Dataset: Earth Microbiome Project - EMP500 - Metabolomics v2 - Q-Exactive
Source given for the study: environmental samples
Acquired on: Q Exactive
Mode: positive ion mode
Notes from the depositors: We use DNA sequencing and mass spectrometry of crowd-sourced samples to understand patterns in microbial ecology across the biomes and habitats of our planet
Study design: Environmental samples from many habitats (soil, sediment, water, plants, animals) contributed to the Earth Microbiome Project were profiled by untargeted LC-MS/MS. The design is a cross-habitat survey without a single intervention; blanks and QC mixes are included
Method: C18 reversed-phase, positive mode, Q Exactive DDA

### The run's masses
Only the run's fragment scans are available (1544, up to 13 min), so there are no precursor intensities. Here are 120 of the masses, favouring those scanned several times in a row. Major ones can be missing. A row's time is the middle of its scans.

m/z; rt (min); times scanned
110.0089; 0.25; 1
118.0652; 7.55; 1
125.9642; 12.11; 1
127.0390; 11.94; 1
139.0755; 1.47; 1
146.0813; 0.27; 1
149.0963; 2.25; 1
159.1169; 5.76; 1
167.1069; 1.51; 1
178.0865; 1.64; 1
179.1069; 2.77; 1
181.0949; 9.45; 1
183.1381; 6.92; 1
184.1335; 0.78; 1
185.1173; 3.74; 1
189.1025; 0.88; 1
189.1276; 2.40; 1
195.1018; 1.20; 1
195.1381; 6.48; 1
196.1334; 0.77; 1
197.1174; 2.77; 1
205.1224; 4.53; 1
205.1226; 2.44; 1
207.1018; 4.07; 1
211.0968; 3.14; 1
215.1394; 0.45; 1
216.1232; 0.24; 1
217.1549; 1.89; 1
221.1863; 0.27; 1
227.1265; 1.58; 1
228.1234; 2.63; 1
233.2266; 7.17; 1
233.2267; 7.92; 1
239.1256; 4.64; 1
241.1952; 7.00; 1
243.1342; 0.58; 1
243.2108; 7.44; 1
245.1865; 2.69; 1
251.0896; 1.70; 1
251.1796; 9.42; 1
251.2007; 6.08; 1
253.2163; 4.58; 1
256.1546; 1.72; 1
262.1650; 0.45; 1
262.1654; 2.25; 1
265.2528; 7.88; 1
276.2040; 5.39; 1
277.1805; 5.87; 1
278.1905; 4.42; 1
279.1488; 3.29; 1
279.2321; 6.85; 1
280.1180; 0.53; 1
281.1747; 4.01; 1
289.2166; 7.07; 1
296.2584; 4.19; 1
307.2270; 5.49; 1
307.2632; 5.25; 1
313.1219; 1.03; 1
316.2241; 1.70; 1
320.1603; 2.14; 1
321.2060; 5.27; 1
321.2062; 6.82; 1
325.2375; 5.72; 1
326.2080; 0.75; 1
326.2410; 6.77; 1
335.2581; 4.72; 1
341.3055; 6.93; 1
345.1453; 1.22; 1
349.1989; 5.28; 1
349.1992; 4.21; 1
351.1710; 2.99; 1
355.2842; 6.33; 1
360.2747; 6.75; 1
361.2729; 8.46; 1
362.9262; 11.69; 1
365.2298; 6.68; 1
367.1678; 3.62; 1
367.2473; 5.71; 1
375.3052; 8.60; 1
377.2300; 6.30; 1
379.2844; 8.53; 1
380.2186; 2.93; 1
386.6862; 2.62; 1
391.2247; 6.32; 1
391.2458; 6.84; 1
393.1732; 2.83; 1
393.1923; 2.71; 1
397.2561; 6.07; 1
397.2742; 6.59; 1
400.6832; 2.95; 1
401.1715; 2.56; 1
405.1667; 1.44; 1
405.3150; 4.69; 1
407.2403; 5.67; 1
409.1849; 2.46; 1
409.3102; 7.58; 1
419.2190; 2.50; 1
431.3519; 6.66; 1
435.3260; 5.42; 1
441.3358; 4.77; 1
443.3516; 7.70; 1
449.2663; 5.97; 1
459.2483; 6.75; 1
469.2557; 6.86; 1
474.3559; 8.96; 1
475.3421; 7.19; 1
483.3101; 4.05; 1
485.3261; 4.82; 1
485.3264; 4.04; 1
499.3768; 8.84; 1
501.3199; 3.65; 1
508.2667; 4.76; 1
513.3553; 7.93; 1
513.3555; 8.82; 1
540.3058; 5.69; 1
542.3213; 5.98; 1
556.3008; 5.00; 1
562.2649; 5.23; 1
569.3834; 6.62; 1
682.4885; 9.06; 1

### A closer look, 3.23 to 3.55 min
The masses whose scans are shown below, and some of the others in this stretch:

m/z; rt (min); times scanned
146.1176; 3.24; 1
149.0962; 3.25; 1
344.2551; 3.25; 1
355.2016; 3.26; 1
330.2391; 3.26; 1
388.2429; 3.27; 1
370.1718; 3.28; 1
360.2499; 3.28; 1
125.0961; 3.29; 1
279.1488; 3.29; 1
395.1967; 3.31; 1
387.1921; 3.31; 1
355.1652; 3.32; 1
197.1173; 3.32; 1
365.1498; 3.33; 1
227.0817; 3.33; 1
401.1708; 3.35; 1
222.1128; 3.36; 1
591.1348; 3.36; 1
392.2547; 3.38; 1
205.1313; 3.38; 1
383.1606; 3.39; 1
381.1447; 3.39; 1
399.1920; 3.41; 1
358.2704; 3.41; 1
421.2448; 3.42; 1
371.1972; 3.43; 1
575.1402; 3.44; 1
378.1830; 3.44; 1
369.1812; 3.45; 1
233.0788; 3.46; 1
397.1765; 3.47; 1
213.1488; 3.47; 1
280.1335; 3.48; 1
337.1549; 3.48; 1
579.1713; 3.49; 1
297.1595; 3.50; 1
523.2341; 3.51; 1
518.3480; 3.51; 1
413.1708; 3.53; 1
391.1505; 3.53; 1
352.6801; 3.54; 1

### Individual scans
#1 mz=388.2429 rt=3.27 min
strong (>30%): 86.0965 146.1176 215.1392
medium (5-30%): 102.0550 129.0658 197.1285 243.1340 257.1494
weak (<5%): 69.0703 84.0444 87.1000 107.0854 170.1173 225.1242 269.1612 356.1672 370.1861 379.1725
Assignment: Fragments with one fitting formula: 146.1176 C7H16NO2+, 129.0658 C5H9N2O2+, 102.0550 C4H8NO2+, 86.0965 C5H12N+. Possible markers: 86.0965 (leucine or isoleucine immonium). No confident formula. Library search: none.

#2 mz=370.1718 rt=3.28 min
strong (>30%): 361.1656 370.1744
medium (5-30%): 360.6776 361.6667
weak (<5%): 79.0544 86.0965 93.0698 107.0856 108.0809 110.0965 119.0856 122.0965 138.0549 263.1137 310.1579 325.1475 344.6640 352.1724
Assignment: Fragments with one fitting formula: 138.0549 C7H8NO2+, 122.0965 C8H12N+, 119.0856 C9H11+, 110.0965 C7H12N+, 108.0809 C7H10N+, 107.0856 C8H11+, 93.0698 C7H9+, 86.0965 C5H12N+, 79.0544 C6H7+. No confident formula. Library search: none.

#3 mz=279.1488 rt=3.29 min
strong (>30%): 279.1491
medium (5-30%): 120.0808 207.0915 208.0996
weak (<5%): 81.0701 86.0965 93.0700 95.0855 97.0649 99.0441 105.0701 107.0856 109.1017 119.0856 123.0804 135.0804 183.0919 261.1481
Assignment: Tentative composition C18H19N2O+. Possibly formed in the source. (p = 0.81).
Fragment ions:
- 81.0701 C6H9+ (loss of C12H10N2O)
- 86.0965 C5H12N+ (loss of C13H7NO)
- 97.0649 C6H9O+ (loss of C12H10N2)
- 120.0808 C8H10N+ (loss of C10H9NO)
- 183.0919 C12H11N2+ (loss of C6H8O)
- 207.0915 C14H11N2+ (loss of C4H8O)
- 208.0996 C14H12N2+•
- 279.1491 C18H19N2O+ precursor

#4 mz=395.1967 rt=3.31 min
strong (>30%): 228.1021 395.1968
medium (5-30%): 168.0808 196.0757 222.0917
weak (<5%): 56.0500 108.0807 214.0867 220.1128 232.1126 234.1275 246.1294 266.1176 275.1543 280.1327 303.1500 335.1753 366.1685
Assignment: Tentatively Akuammiline, CC=C1CN2CCC34C(=Nc5ccccc53)C2CC1C4(COC(C)=O)C(=O)OC or a related isomer (C23H26N2O4, [M+H]+). (p = 0.54).
Fragment ions:
- 56.0500 C3H6N+
- 108.0807 C7H10N+
- 168.0808 C12H10N+
- 196.0757 C13H10NO+ (loss of C10H17NO3)
- 214.0867 C13H12NO2+ (loss of C10H15NO2)
- 220.1128 C16H14N+ (loss of C7H13NO4)
- 222.0917 C15H12NO+ (loss of C8H15NO3)
- 228.1021 C14H14NO2+ (loss of C9H13NO2)
- 232.1126 C17H14N+ (loss of C6H13NO4)
- 234.1275 C17H16N+ (loss of C6H11NO4)
- 266.1176 C17H16NO2+ (loss of C6H11NO2)
- 275.1543 C19H19N2+ (loss of C4H8O4)
- 280.1327 C18H18NO2+ (loss of C5H9NO2)
- 303.1500 C20H19N2O+ (loss of C3H8O3)
- 335.1753 C21H23N2O2+ (loss of C2H4O2)
- 395.1968 C23H27N2O4+ precursor
Chance of each structure for C23H26N2O4 [M+H]+:
- Akuammiline, CC=C1CN2CCC34C(=Nc5ccccc53)C2CC1C4(COC(C)=O)C(=O)OC (21%)
- CC=C1C2C3=Nc4ccccc4C34CCN2CCC1C4(COC(C)=O)C(=O)OC (5%)
- 19-acetyltabersonine, COC(=O)C1=C2Nc3ccccc3C23CCN2CC=CC(C(C)OC(C)=O)(C1)C23 (5%)
- CC=C1C2CCN3CCC4(C(=Nc5ccccc54)C2(COC(C)=O)C(=O)OC)C13 (3%)
- something else (66%)

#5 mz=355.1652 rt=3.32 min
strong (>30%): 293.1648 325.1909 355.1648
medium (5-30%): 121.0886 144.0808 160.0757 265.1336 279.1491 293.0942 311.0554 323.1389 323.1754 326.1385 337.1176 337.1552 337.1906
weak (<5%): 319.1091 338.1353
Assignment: The ion is C20H23N2O4+. (p = 0.96).
Fragment ions:
- 144.0808 C10H10N+
- 160.0757 C10H10NO+ (loss of C10H13NO3)
- 265.1336 C17H17N2O+ (loss of C3H6O3)
- 279.1491 C18H19N2O+ (loss of C2H4O3)
- 293.1648 C19H21N2O+ (loss of CH2O3)
- 323.1389 C19H19N2O3+ (loss of CH4O)
- 326.1385 C19H20NO4+ (loss of CH3N)
- 337.1552 C20H21N2O3+ (loss of H2O)
- 355.1648 C20H23N2O4+ precursor

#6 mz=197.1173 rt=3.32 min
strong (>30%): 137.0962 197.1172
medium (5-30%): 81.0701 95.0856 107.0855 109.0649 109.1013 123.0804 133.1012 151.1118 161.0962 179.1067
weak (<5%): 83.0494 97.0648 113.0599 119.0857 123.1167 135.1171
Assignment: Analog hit: 5-(6-Methyl-6-hydroxyheptyl)furan-2(5H)-one | CC(C)(O)CCCCCC1C=CC(=O)O1 | [M+H-H2O]+ | delta +1.9793 | +O -CH2. 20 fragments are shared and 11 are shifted. That gives C11H17O3+. The scaffold is a hypothesis.
Fragment ions:
- 81.0701 C6H9+ (loss of C5H8O3)
- 83.0494 C5H7O+ (loss of C6H10O2)
- 95.0856 C7H11+ (loss of C4H6O3)
- 97.0648 C6H9O+ (loss of C5H8O2)
- 107.0855 C8H11+ (loss of C3H6O3)
- 109.0649 C7H9O+ (loss of C4H8O2)
- 109.1013 C8H13+ (loss of C3H4O3)
- 113.0599 C6H9O2+ (loss of C5H8O)
- 119.0857 C9H11+ (loss of C2H6O3)
- 123.0804 C8H11O+ (loss of C3H6O2)
- 123.1167 C9H15+ (loss of C2H2O3)
- 137.0962 C9H13O+ (loss of C2H4O2)
- 151.1118 C10H15O+ (loss of CH2O2)
- 161.0962 C11H13O+ (loss of 2 H2O)
- 179.1067 C11H15O2+ (loss of H2O)
- 197.1172 C11H17O3+ precursor

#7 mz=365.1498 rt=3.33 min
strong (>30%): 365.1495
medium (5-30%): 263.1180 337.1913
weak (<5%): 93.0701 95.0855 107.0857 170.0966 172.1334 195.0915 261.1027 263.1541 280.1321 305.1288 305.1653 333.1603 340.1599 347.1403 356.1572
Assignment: Tentative composition C21H21N2O4+. (p = 0.55).
Fragment ions:
- 93.0701 C7H9+
- 95.0855 C7H11+
- 107.0857 C8H11+
- 170.0966 C12H12N+ (loss of C9H9NO4)
- 195.0915 C13H11N2+ (loss of C8H10O4)
- 261.1027 C17H13N2O+ (loss of C4H8O3)
- 263.1180 C17H15N2O+ (loss of C4H6O3)
- 263.1541 C18H19N2+ (loss of C3H2O4)
- 305.1288 C19H17N2O2+ (loss of C2H4O2)
- 347.1403 C21H19N2O3+ (loss of H2O)
- 365.1495 C21H21N2O4+ precursor

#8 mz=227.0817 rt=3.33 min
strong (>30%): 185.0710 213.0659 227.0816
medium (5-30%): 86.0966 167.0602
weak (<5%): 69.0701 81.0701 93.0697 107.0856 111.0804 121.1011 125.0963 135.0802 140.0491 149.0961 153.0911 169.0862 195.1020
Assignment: Tentatively methyl 9H-pyrido[3,4-b]indole-3-carboxylate, COC(=O)c1cc2c(cn1)[nH]c1ccccc12 (C13H10N2O2, [M+H]+). (p = 0.62).
Fragment ions:
- 167.0602 C11H7N2+ (loss of C2H4O2)
- 185.0710 C11H9N2O+ (loss of C2H2O)
- 213.0659 C12H9N2O2+ (loss of CH2)
- 227.0816 C13H11N2O2+ precursor
Chance of each structure for C13H10N2O2 [M+H]+:
- methyl 9H-pyrido[3,4-b]indole-3-carboxylate, COC(=O)c1cc2c(cn1)[nH]c1ccccc12 (62%)
- COC(=O)c1nccc2c1[nH]c1ccccc12 (12%)
- something else (26%)

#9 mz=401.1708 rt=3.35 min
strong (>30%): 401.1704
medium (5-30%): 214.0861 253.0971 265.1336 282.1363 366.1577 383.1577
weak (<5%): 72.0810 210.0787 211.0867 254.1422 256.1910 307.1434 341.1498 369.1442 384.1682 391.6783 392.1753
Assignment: Tentative composition C21H25N2O6+. Another ion of the same compound would help confirm this. (p = 0.52).
Fragment ions:
- 72.0810 C4H10N+
- 210.0787 C13H10N2O+•
- 211.0867 C13H11N2O+ (loss of C8H14O5)
- 214.0861 C13H12NO2+ (loss of C8H13NO4)
- 253.0971 C15H13N2O2+ (loss of C6H12O4)
- 265.1336 C17H17N2O+ (loss of C4H8O5)
- 282.1363 C17H18N2O2+•
- 307.1434 C19H19N2O2+ (loss of C2H6O4)
- 341.1498 C19H21N2O4+ (loss of C2H4O2)
- 366.1577 C21H22N2O4+•
- 369.1442 C20H21N2O5+ (loss of CH4O)
- 401.1704 C21H25N2O6+ precursor

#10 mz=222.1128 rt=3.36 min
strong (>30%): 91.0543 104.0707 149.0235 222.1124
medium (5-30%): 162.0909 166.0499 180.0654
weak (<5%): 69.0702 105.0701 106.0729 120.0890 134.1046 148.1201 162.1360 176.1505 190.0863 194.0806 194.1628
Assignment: Likely formula C12H15NO3 ([M+H]+, ion C12H16NO3+). (p = 0.96).
Fragment ions:
- 91.0543 C7H7+ (loss of C5H9NO3)
- 104.0707 C4H10NO2+ (loss of C8H6O)
- 149.0235 C8H5O3+ (loss of C4H11N)
- 162.0909 C10H12NO+ (loss of C2H4O2)
- 166.0499 C8H8NO3+ (loss of C4H8)
- 180.0654 C9H10NO3+ (loss of C3H6)
- 222.1124 C12H16NO3+ precursor
Chance of each structure for C12H15NO3 [M+H]+:
- methyl 2-[(2-phenylacetyl)amino]propanoate, COC(=O)C(C)NC(=O)Cc1ccccc1 (45%)
- something else (55%)

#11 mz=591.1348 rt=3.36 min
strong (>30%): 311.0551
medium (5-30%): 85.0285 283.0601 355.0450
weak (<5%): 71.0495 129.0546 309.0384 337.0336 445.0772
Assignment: Ion C27H27O15+; neutral C27H26O15, RDBE 15; structure open.
Fragment ions:
- 71.0495 C4H7O+
- 85.0285 C4H5O2+
- 283.0601 C16H11O5+
- 311.0551 C17H11O6+
- 355.0450 C18H11O8+

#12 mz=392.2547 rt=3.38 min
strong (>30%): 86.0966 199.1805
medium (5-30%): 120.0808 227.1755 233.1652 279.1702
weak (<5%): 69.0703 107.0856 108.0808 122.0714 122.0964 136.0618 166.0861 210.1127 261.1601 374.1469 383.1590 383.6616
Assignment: Tentatively Leu-Leu-Phe, CC(C)CC(N)C(=O)NC(CC(C)C)C(=O)NC(Cc1ccccc1)C(=O)O or a related isomer (C21H33N3O4, [M+H]+). (p = 0.52).
Fragment ions:
- 86.0966 C5H12N+
- 120.0808 C8H10N+
- 166.0861 C9H12NO2+
- 199.1805 C11H23N2O+ (loss of C10H11NO3)
- 227.1755 C12H23N2O2+ (loss of C9H11NO2)
- 233.1652 C14H21N2O+ (loss of C7H13NO3)
- 279.1702 C15H23N2O3+ (loss of C6H11NO)
Chance of each structure for C21H33N3O4 [M+H]+:
- Leu-Leu-Phe, CC(C)CC(N)C(=O)NC(CC(C)C)C(=O)NC(Cc1ccccc1)C(=O)O (21%)
- Ile-Leu-Phe, CCC(C)C(N)C(=O)NC(CC(C)C)C(=O)NC(Cc1ccccc1)C(=O)O (5%)
- Leu-Ile-Phe, CCC(C)C(NC(=O)C(N)CC(C)C)C(=O)NC(Cc1ccccc1)C(=O)O (5%)
- Ile-Ile-Phe, CCC(C)C(N)C(=O)NC(C(=O)NC(Cc1ccccc1)C(=O)O)C(C)CC (4%)
- something else (65%)

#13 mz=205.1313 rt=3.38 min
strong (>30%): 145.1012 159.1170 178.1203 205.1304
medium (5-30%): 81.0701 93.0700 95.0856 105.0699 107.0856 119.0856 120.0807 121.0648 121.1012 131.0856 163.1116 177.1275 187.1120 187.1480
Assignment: Tentative composition C10H18N2NaO+. This scan alone may not settle the call. (p = 0.81).
Fragment ions:
- 81.0701 C6H9+ (loss of C4H9N2NaO)
- 93.0700 C7H9+ (loss of C3H9N2NaO)
- 95.0856 C7H11+ (loss of C3H7N2NaO)
- 105.0699 C8H9+
- 107.0856 C8H11+ (loss of C2H7N2NaO)
- 119.0856 C9H11+
- 120.0807 C8H10N+
- 121.0648 C8H9O+
- 131.0856 C10H11+
- 178.1203 C9H17NNaO+ (loss of HCN)
- 205.1304 C10H18N2NaO+ precursor

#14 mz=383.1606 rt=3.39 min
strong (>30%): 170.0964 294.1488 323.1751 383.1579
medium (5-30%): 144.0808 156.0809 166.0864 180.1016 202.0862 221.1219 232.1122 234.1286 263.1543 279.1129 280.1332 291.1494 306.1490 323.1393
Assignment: Tentative composition C21H23N2O5+. (p = 0.80).
Fragment ions:
- 144.0808 C10H10N+
- 156.0809 C11H10N+
- 166.0864 C9H12NO2+
- 170.0964 C12H12N+
- 180.1016 C10H14NO2+
- 202.0862 C12H12NO2+ (loss of C9H11NO3)
- 232.1122 C17H14N+ (loss of C4H9NO5)
- 234.1286 C17H16N+ (loss of C4H7NO5)
- 263.1543 C18H19N2+ (loss of C3H4O5)
- 279.1129 C17H15N2O2+ (loss of C4H8O3)
- 280.1332 C18H18NO2+ (loss of C3H5NO3)
- 291.1494 C19H19N2O+ (loss of C2H4O4)
- 294.1488 C19H20NO2+ (loss of C2H3NO3)
- 306.1490 C20H20NO2+ (loss of CH3NO3)
- 323.1393 C19H19N2O3+ (loss of C2H4O2)
- 383.1579 C21H23N2O5+ precursor

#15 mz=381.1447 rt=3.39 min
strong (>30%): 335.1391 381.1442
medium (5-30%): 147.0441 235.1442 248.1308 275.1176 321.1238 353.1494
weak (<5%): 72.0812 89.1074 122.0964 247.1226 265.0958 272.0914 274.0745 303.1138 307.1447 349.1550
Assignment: The ion is C21H21N2O5+. (p = 0.99).
Fragment ions:
- 122.0964 C8H12N+
- 147.0441 C9H7O2+
- 247.1226 C17H15N2+ (loss of C4H6O5)
- 275.1176 C18H15N2O+ (loss of C3H6O4)
- 307.1447 C19H19N2O2+ (loss of C2H2O3)
- 321.1238 C19H17N2O3+ (loss of C2H4O2)
- 335.1391 C20H19N2O3+ (loss of CH2O2)
- 353.1494 C20H21N2O4+ (loss of CO)
- 381.1442 C21H21N2O5+ precursor

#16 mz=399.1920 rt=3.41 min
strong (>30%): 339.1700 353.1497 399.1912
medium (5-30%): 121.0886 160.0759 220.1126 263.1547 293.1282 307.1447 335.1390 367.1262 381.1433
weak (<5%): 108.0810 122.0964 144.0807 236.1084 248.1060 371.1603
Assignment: Likely formula C22H26N2O5 ([M+H]+, ion C22H27N2O5+). This scan alone may not settle the call. (p = 0.79).
Fragment ions:
- 108.0810 C7H10N+
- 122.0964 C8H12N+
- 144.0807 C10H10N+
- 160.0759 C10H10NO+
- 220.1126 C16H14N+ (loss of C6H13NO5)
- 263.1547 C18H19N2+ (loss of C4H8O5)
- 293.1282 C18H17N2O2+ (loss of C4H10O3)
- 307.1447 C19H19N2O2+ (loss of C3H8O3)
- 335.1390 C20H19N2O3+
- 339.1700 C20H23N2O3+ (loss of C2H4O2)
- 353.1497 C20H21N2O4+ (loss of C2H6O)
- 371.1603 C20H23N2O5+ (loss of C2H4)
- 399.1912 C22H27N2O5+ precursor
Chance of each structure for C22H26N2O5 [M+H]+:
- O=C(C=Cc1ccc(O)c(O)c1)NCCCCNC(=O)CCc1ccc(O)cc1 (in silico) (16%)
- something else (84%)

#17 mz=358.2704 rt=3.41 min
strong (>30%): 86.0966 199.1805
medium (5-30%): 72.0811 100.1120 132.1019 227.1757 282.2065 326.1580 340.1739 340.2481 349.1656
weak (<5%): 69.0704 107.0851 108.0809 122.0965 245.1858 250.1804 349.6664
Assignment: Likely formula C18H35N3O4 ([M+H]+, ion C18H36N3O4+). (p = 0.93).
Fragment ions:
- 72.0811 C4H10N+
- 86.0966 C5H12N+
- 100.1120 C6H14N+
- 108.0809 C7H10N+
- 132.1019 C6H14NO2+
- 199.1805 C11H23N2O+ (loss of C7H13NO3)
- 227.1757 C12H23N2O2+ (loss of C6H13NO2)
- 245.1858 C12H25N2O3+ (loss of C6H11NO)
- 282.2065 C16H28NO3+ (loss of C2H8N2O)
Chance of each structure for C18H35N3O4 [M+H]+:
- Leu-leu-leu, CC(C)CC(N)C(=O)NC(CC(C)C)C(=O)NC(CC(C)C)C(=O)O (15%)
- Ile-Ile-Ile, CCC(C)C(N)C(=O)NC(C(=O)NC(C(=O)O)C(C)CC)C(C)CC (4%)
- something else (81%)

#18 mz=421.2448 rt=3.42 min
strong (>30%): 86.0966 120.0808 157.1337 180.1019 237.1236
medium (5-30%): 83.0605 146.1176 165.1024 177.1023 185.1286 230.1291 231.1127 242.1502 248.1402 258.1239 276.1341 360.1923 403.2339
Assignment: Likely formula C21H32N4O5 ([M+H]+, ion C21H33N4O5+). (p = 0.99).
Fragment ions:
- 83.0605 C4H7N2+
- 86.0966 C5H12N+
- 120.0808 C8H10N+
- 146.1176 C7H16NO2+
- 157.1337 C8H17N2O+
- 165.1024 C9H13N2O+
- 177.1023 C10H13N2O+
- 180.1019 C10H14NO2+
- 185.1286 C9H17N2O2+
- 230.1291 C13H16N3O+ (loss of C8H17NO4)
- 231.1127 C13H15N2O2+ (loss of C8H18N2O3)
- 237.1236 C12H17N2O3+ (loss of C9H16N2O2)
- 242.1502 C11H20N3O3+ (loss of C10H13NO2)
- 248.1402 C13H18N3O2+ (loss of C8H15NO3)
- 258.1239 C14H16N3O2+ (loss of C7H17NO3)
- 276.1341 C14H18N3O3+ (loss of C7H15NO2)
- 360.1923 C19H26N3O4+ (loss of C2H7NO)
- 403.2339 C21H31N4O4+ (loss of H2O)
Chance of each structure for C21H32N4O5 [M+H]+:
- COC(=O)C(CC(C)C)NC(=O)C(Cc1ccccc1)NC(=O)C(N)CCC(N)=O (in silico) (12%)
- CCC(C)C(NC(=O)C(Cc1ccccc1)NC(=O)C(N)CCC(N)=O)C(=O)OC (in silico) (5%)
- something else (83%)

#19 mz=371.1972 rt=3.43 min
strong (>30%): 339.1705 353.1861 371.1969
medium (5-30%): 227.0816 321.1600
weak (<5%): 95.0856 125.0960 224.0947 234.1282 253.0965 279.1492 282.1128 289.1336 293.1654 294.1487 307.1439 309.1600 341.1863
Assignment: Likely formula C21H26N2O4 ([M+H]+, ion C21H27N2O4+). (p = 0.92).
Fragment ions:
- 95.0856 C7H11+
- 125.0960 C8H13O+
- 227.0816 C13H11N2O2+ (loss of C8H16O2)
- 279.1492 C18H19N2O+ (loss of C3H8O3)
- 293.1654 C19H21N2O+ (loss of C2H6O3)
- 294.1487 C19H20NO2+ (loss of C2H7NO2)
- 321.1600 C20H21N2O2+
- 339.1705 C20H23N2O3+ (loss of CH4O)
- 341.1863 C20H25N2O3+ (loss of CH2O)
- 353.1861 C21H25N2O3+ (loss of H2O)
- 371.1969 C21H27N2O4+ precursor
Chance of each structure for C21H26N2O4 [M+H]+:
- CCC1CC2CC3(C(=O)OC)c4[nH]c5ccc(OC)cc5c4CN(C2O)C13 (in silico) (8%)
- COC(=O)C12CC3CC(C(C)O)C1N(CCC21Nc2ccccc2C1=O)C3 (4%)
- something else (88%)

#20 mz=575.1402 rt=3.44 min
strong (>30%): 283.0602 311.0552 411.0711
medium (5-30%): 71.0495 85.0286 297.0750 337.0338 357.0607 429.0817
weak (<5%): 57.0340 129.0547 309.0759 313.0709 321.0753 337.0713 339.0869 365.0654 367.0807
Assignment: Likely formula C27H26O14 ([M+H]+, ion C27H27O14+). (p = 0.97).
Fragment ions:
- 71.0495 C4H7O+
- 85.0286 C4H5O2+
- 129.0547 C6H9O3+
- 283.0602 C16H11O5+
- 297.0750 C17H13O5+
- 311.0552 C17H11O6+
- 337.0713 C19H13O6+
- 339.0869 C19H15O6+
- 357.0607 C18H13O8+
- 411.0711 C21H15O9+ (loss of C6H12O5)
- 429.0817 C21H17O10+ (loss of C6H10O4)

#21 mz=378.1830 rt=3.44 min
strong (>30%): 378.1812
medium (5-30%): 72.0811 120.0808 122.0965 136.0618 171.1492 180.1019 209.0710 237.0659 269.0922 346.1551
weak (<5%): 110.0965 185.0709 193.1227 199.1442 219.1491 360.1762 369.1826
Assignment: Fragments with one fitting formula: 171.1492 C9H19N2O+, 136.0618 C5H6N5+, 122.0965 C8H12N+, 120.0808 C8H10N+, 110.0965 C7H12N+, 72.0811 C4H10N+. Possible markers: 136.0618 (protonated adenine), 120.0808 (phenylalanine immonium). No confident formula. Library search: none.

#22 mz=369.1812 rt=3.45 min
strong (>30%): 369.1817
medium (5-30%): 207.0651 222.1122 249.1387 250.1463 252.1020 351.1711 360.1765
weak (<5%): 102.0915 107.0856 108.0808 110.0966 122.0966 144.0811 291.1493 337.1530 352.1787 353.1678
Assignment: Likely formula C21H24N2O4 ([M+H]+, ion C21H25N2O4+). (p = 0.82).
Fragment ions:
- 102.0915 C5H12NO+
- 107.0856 C8H11+
- 108.0808 C7H10N+
- 110.0966 C7H12N+
- 122.0966 C8H12N+
- 144.0811 C10H10N+
- 207.0651 C11H11O4+ (loss of C10H14N2)
- 222.1122 C12H16NO3+ (loss of C9H9NO)
- 249.1387 C17H17N2+ (loss of C4H8O4)
- 250.1463 C17H18N2+•
- 252.1020 C16H14NO2+ (loss of C5H11NO2)
- 291.1493 C19H19N2O+ (loss of C2H6O3)
- 351.1711 C21H23N2O3+ (loss of H2O)
- 352.1787 C21H24N2O3+•
- 369.1817 C21H25N2O4+ precursor

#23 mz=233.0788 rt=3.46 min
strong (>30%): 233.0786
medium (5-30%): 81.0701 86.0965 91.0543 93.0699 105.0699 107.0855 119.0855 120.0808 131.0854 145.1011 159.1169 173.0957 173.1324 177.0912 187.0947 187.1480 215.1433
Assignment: Fragments with one fitting formula: 145.1011 C11H13+, 131.0854 C10H11+, 119.0855 C9H11+, 107.0855 C8H11+, 105.0699 C8H9+, 93.0699 C7H9+, 91.0543 C7H7+, 86.0965 C5H12N+, 81.0701 C6H9+. Possible markers: 91.0543 (benzyl or tropylium), 86.0965 (leucine or isoleucine immonium). No confident formula. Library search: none.

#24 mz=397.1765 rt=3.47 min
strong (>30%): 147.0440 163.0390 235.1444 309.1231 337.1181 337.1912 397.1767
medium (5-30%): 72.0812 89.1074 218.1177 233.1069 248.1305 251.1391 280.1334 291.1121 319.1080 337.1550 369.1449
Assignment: Likely formula C22H24N2O5 ([M+H]+, ion C22H25N2O5+). (p = 0.82).
Fragment ions:
- 72.0812 C4H10N+
- 89.1074 C4H13N2+
- 147.0440 C9H7O2+
- 163.0390 C9H7O3+
- 218.1177 C13H16NO2+ (loss of C9H9NO3)
- 233.1069 C16H13N2+ (loss of C6H12O5)
- 235.1444 C13H19N2O2+ (loss of C9H6O3)
- 248.1305 C17H16N2+•
- 251.1391 C13H19N2O3+ (loss of C9H6O2)
- 280.1334 C18H18NO2+ (loss of C4H7NO3)
- 291.1121 C18H15N2O2+ (loss of C4H10O3)
- 309.1231 C18H17N2O3+ (loss of C4H8O2)
- 319.1080 C19H15N2O3+
- 337.1181 C19H17N2O4+ (loss of C3H8O)
- 337.1550 C20H21N2O3+ (loss of C2H4O2)
- 369.1449 C20H21N2O5+ (loss of C2H4)
- 397.1767 C22H25N2O5+ precursor
Chance of each structure for C22H24N2O5 [M+H]+:
- O=C(C=Cc1ccc(O)cc1)NCCCCNC(=O)C=Cc1ccc(O)c(O)c1 (39%)
- something else (61%)

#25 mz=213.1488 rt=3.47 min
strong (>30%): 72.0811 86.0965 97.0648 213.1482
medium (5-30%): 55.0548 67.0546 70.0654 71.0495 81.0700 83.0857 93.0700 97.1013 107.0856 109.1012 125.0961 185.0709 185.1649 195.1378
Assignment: Neutral losses: H2O to 195.1378. Fragments with one fitting formula: 125.0961 C8H13O+, 109.1012 C8H13+, 107.0856 C8H11+, 97.1013 C7H13+, 97.0648 C6H9O+, 93.0700 C7H9+, 83.0857 C6H11+, 81.0700 C6H9+, 71.0495 C4H7O+, 67.0546 C5H7+, 55.0548 C4H7+. No confident formula. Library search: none.

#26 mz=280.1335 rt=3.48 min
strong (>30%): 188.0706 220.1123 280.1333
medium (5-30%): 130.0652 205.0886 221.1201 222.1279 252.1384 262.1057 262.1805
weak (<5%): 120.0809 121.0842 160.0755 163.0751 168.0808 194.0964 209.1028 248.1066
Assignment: Tentative composition C18H18NO2+. (p = 0.69).
Fragment ions:
- 120.0809 C8H10N+ (loss of C10H8O2)
- 130.0652 C9H8N+ (loss of C9H10O2)
- 160.0755 C10H10NO+ (loss of C8H8O)
- 188.0706 C11H10NO2+ (loss of C7H8)
- 194.0964 C14H12N+ (loss of C4H6O2)
- 220.1123 C16H14N+ (loss of C2H4O2)
- 221.1201 C16H15N+•
- 222.1279 C16H16N+ (loss of C2H2O2)
- 252.1384 C17H18NO+ (loss of CO)
- 280.1333 C18H18NO2+ precursor

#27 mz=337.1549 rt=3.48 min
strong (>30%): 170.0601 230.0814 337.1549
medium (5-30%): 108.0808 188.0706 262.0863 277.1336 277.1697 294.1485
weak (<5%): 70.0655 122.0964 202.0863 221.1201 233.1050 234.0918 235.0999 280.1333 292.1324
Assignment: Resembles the [M+H-H2O]+ spectrum of Mitraphylline (COC(=O)C1=COC(C)C2CN3CCC4(C(=O)Nc5ccccc54)C3CC12, m/z 351.1703); the precursor differs by -CH2. 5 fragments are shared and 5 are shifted. Ion formula C20H21N2O3+. The link is tentative.
Fragment ions:
- 108.0808 C7H10N+
- 122.0964 C8H12N+
- 170.0601 C11H8NO+ (loss of C9H13NO2)
- 188.0706 C11H10NO2+ (loss of C9H11NO)
- 202.0863 C12H12NO2+ (loss of C8H9NO)
- 230.0814 C13H12NO3+ (loss of C7H9N)
- 277.1336 C18H17N2O+ (loss of C2H4O2)
- 280.1333 C18H18NO2+ (loss of C2H3NO)
- 294.1485 C19H20NO2+ (loss of HNCO)
- 337.1549 C20H21N2O3+ precursor

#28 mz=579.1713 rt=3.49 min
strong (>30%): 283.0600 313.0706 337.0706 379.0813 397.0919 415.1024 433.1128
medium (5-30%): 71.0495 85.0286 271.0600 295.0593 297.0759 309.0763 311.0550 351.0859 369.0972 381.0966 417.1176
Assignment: Tentatively isovitexin 2''-O-rhamnoside, CC1OC(OC2C(c3c(O)cc4oc(-c5ccc(O)cc5)cc(=O)c4c3O)OC(CO)C(O)C2O)C(O)C(O)C1O or a related isomer (C27H30O14, [M+H]+). (p = 0.67).
Fragment ions:
- 71.0495 C4H7O+
- 85.0286 C4H5O2+
- 271.0600 C15H11O5+
- 283.0600 C16H11O5+
- 297.0759 C17H13O5+
- 309.0763 C18H13O5+
- 311.0550 C17H11O6+
- 313.0706 C17H13O6+
- 337.0706 C19H13O6+
- 351.0859 C20H15O6+
- 369.0972 C20H17O7+
- 381.0966 C21H17O7+ (loss of C6H14O7)
- 397.0919 C21H17O8+ (loss of C6H14O6)
- 415.1024 C21H19O9+ (loss of C6H12O5)
- 417.1176 C21H21O9+ (loss of C6H10O5)
- 433.1128 C21H21O10+ (loss of C6H10O4)

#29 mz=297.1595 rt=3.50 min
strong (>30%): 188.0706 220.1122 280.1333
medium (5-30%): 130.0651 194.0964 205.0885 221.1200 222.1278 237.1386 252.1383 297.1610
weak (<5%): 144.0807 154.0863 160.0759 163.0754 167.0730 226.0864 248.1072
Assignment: Likely calcium adduct ion: CaC12H28NO3Na+. (p = 0.53)

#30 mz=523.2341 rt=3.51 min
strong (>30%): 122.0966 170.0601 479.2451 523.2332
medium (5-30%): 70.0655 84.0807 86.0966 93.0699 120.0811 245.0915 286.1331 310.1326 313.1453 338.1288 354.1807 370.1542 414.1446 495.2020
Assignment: Likely formula C31H30N4O4 ([M+H]+, ion C31H31N4O4+). (p = 0.76).
Fragment ions:
- 70.0655 C4H8N+
- 84.0807 C5H10N+
- 86.0966 C5H12N+
- 93.0699 C7H9+
- 120.0811 C8H10N+
- 122.0966 C8H12N+
- 170.0601 C11H8NO+
- 245.0915 C13H13N2O3+
- 286.1331 C19H16N3+
- 313.1453 C20H17N4+
- 338.1288 C22H16N3O+ (loss of C9H15NO3)
- 354.1807 C20H24N3O3+ (loss of C11H7NO)
- 370.1542 C23H20N3O2+ (loss of C8H11NO2)
- 414.1446 C24H20N3O4+ (loss of C7H11N)
- 479.2451 C30H31N4O2+ (loss of CO2)
- 495.2020 C29H27N4O4+ (loss of C2H4)
- 523.2332 C31H31N4O4+ precursor

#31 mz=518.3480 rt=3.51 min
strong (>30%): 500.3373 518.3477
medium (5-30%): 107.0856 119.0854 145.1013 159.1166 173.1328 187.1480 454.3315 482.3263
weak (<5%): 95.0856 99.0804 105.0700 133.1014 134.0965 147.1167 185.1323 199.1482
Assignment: The ion is C30H48NO6+. (p = 1.00).
Fragment ions:
- 95.0856 C7H11+
- 99.0804 C6H11O+
- 105.0700 C8H9+
- 107.0856 C8H11+
- 119.0854 C9H11+
- 134.0965 C9H12N+
- 145.1013 C11H13+
- 159.1166 C12H15+
- 173.1328 C13H17+
- 185.1323 C14H17+
- 187.1480 C14H19+
- 199.1482 C15H19+
- 454.3315 C29H44NO3+ (loss of CH2O2 + H2O)
- 482.3263 C30H44NO4+ (loss of 2 H2O)
- 500.3373 C30H46NO5+ (loss of H2O)
- 518.3477 C30H48NO6+ precursor

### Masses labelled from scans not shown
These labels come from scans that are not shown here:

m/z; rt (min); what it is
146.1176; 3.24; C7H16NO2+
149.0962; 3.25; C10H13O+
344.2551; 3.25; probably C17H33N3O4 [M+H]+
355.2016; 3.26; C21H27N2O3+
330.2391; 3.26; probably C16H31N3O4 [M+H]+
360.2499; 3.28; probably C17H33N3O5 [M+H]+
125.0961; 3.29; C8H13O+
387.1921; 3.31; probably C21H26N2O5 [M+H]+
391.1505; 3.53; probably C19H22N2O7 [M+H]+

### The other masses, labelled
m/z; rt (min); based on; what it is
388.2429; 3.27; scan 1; no label
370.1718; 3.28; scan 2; no label
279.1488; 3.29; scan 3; tentatively C18H19N2O+
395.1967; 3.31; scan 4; tentatively Akuammiline or an isomer, C23H26N2O4 [M+H]+
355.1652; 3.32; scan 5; C20H23N2O4+
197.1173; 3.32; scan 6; C11H17O3+
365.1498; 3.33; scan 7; tentatively C21H21N2O4+
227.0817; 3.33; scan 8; tentatively methyl 9H-pyrido[3,4-b]indole-3-carboxylate, C13H10N2O2 [M+H]+
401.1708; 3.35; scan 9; tentatively C21H25N2O6+
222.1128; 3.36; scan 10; probably C12H15NO3 [M+H]+
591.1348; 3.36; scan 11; C27H27O15+
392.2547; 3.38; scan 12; tentatively Leu-Leu-Phe or an isomer, C21H33N3O4 [M+H]+
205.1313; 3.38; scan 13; tentatively C10H18N2NaO+
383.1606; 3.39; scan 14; tentatively C21H23N2O5+
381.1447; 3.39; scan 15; C21H21N2O5+
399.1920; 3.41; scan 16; probably C22H26N2O5 [M+H]+
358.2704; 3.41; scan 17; probably C18H35N3O4 [M+H]+
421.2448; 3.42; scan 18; probably C21H32N4O5 [M+H]+
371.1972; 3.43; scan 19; probably C21H26N2O4 [M+H]+
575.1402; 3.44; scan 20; probably C27H26O14 [M+H]+
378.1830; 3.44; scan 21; no label
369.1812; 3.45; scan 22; probably C21H24N2O4 [M+H]+
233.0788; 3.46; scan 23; no label
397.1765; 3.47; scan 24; probably C22H24N2O5 [M+H]+
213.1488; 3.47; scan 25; no label
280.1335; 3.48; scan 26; tentatively C18H18NO2+
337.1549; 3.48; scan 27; C20H21N2O3+
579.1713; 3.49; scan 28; tentatively isovitexin 2''-O-rhamnoside or an isomer, C27H30O14 [M+H]+
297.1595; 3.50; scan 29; probably a calcium adduct ion
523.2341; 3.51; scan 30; probably C31H30N4O4 [M+H]+
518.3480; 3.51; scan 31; C30H48NO6+
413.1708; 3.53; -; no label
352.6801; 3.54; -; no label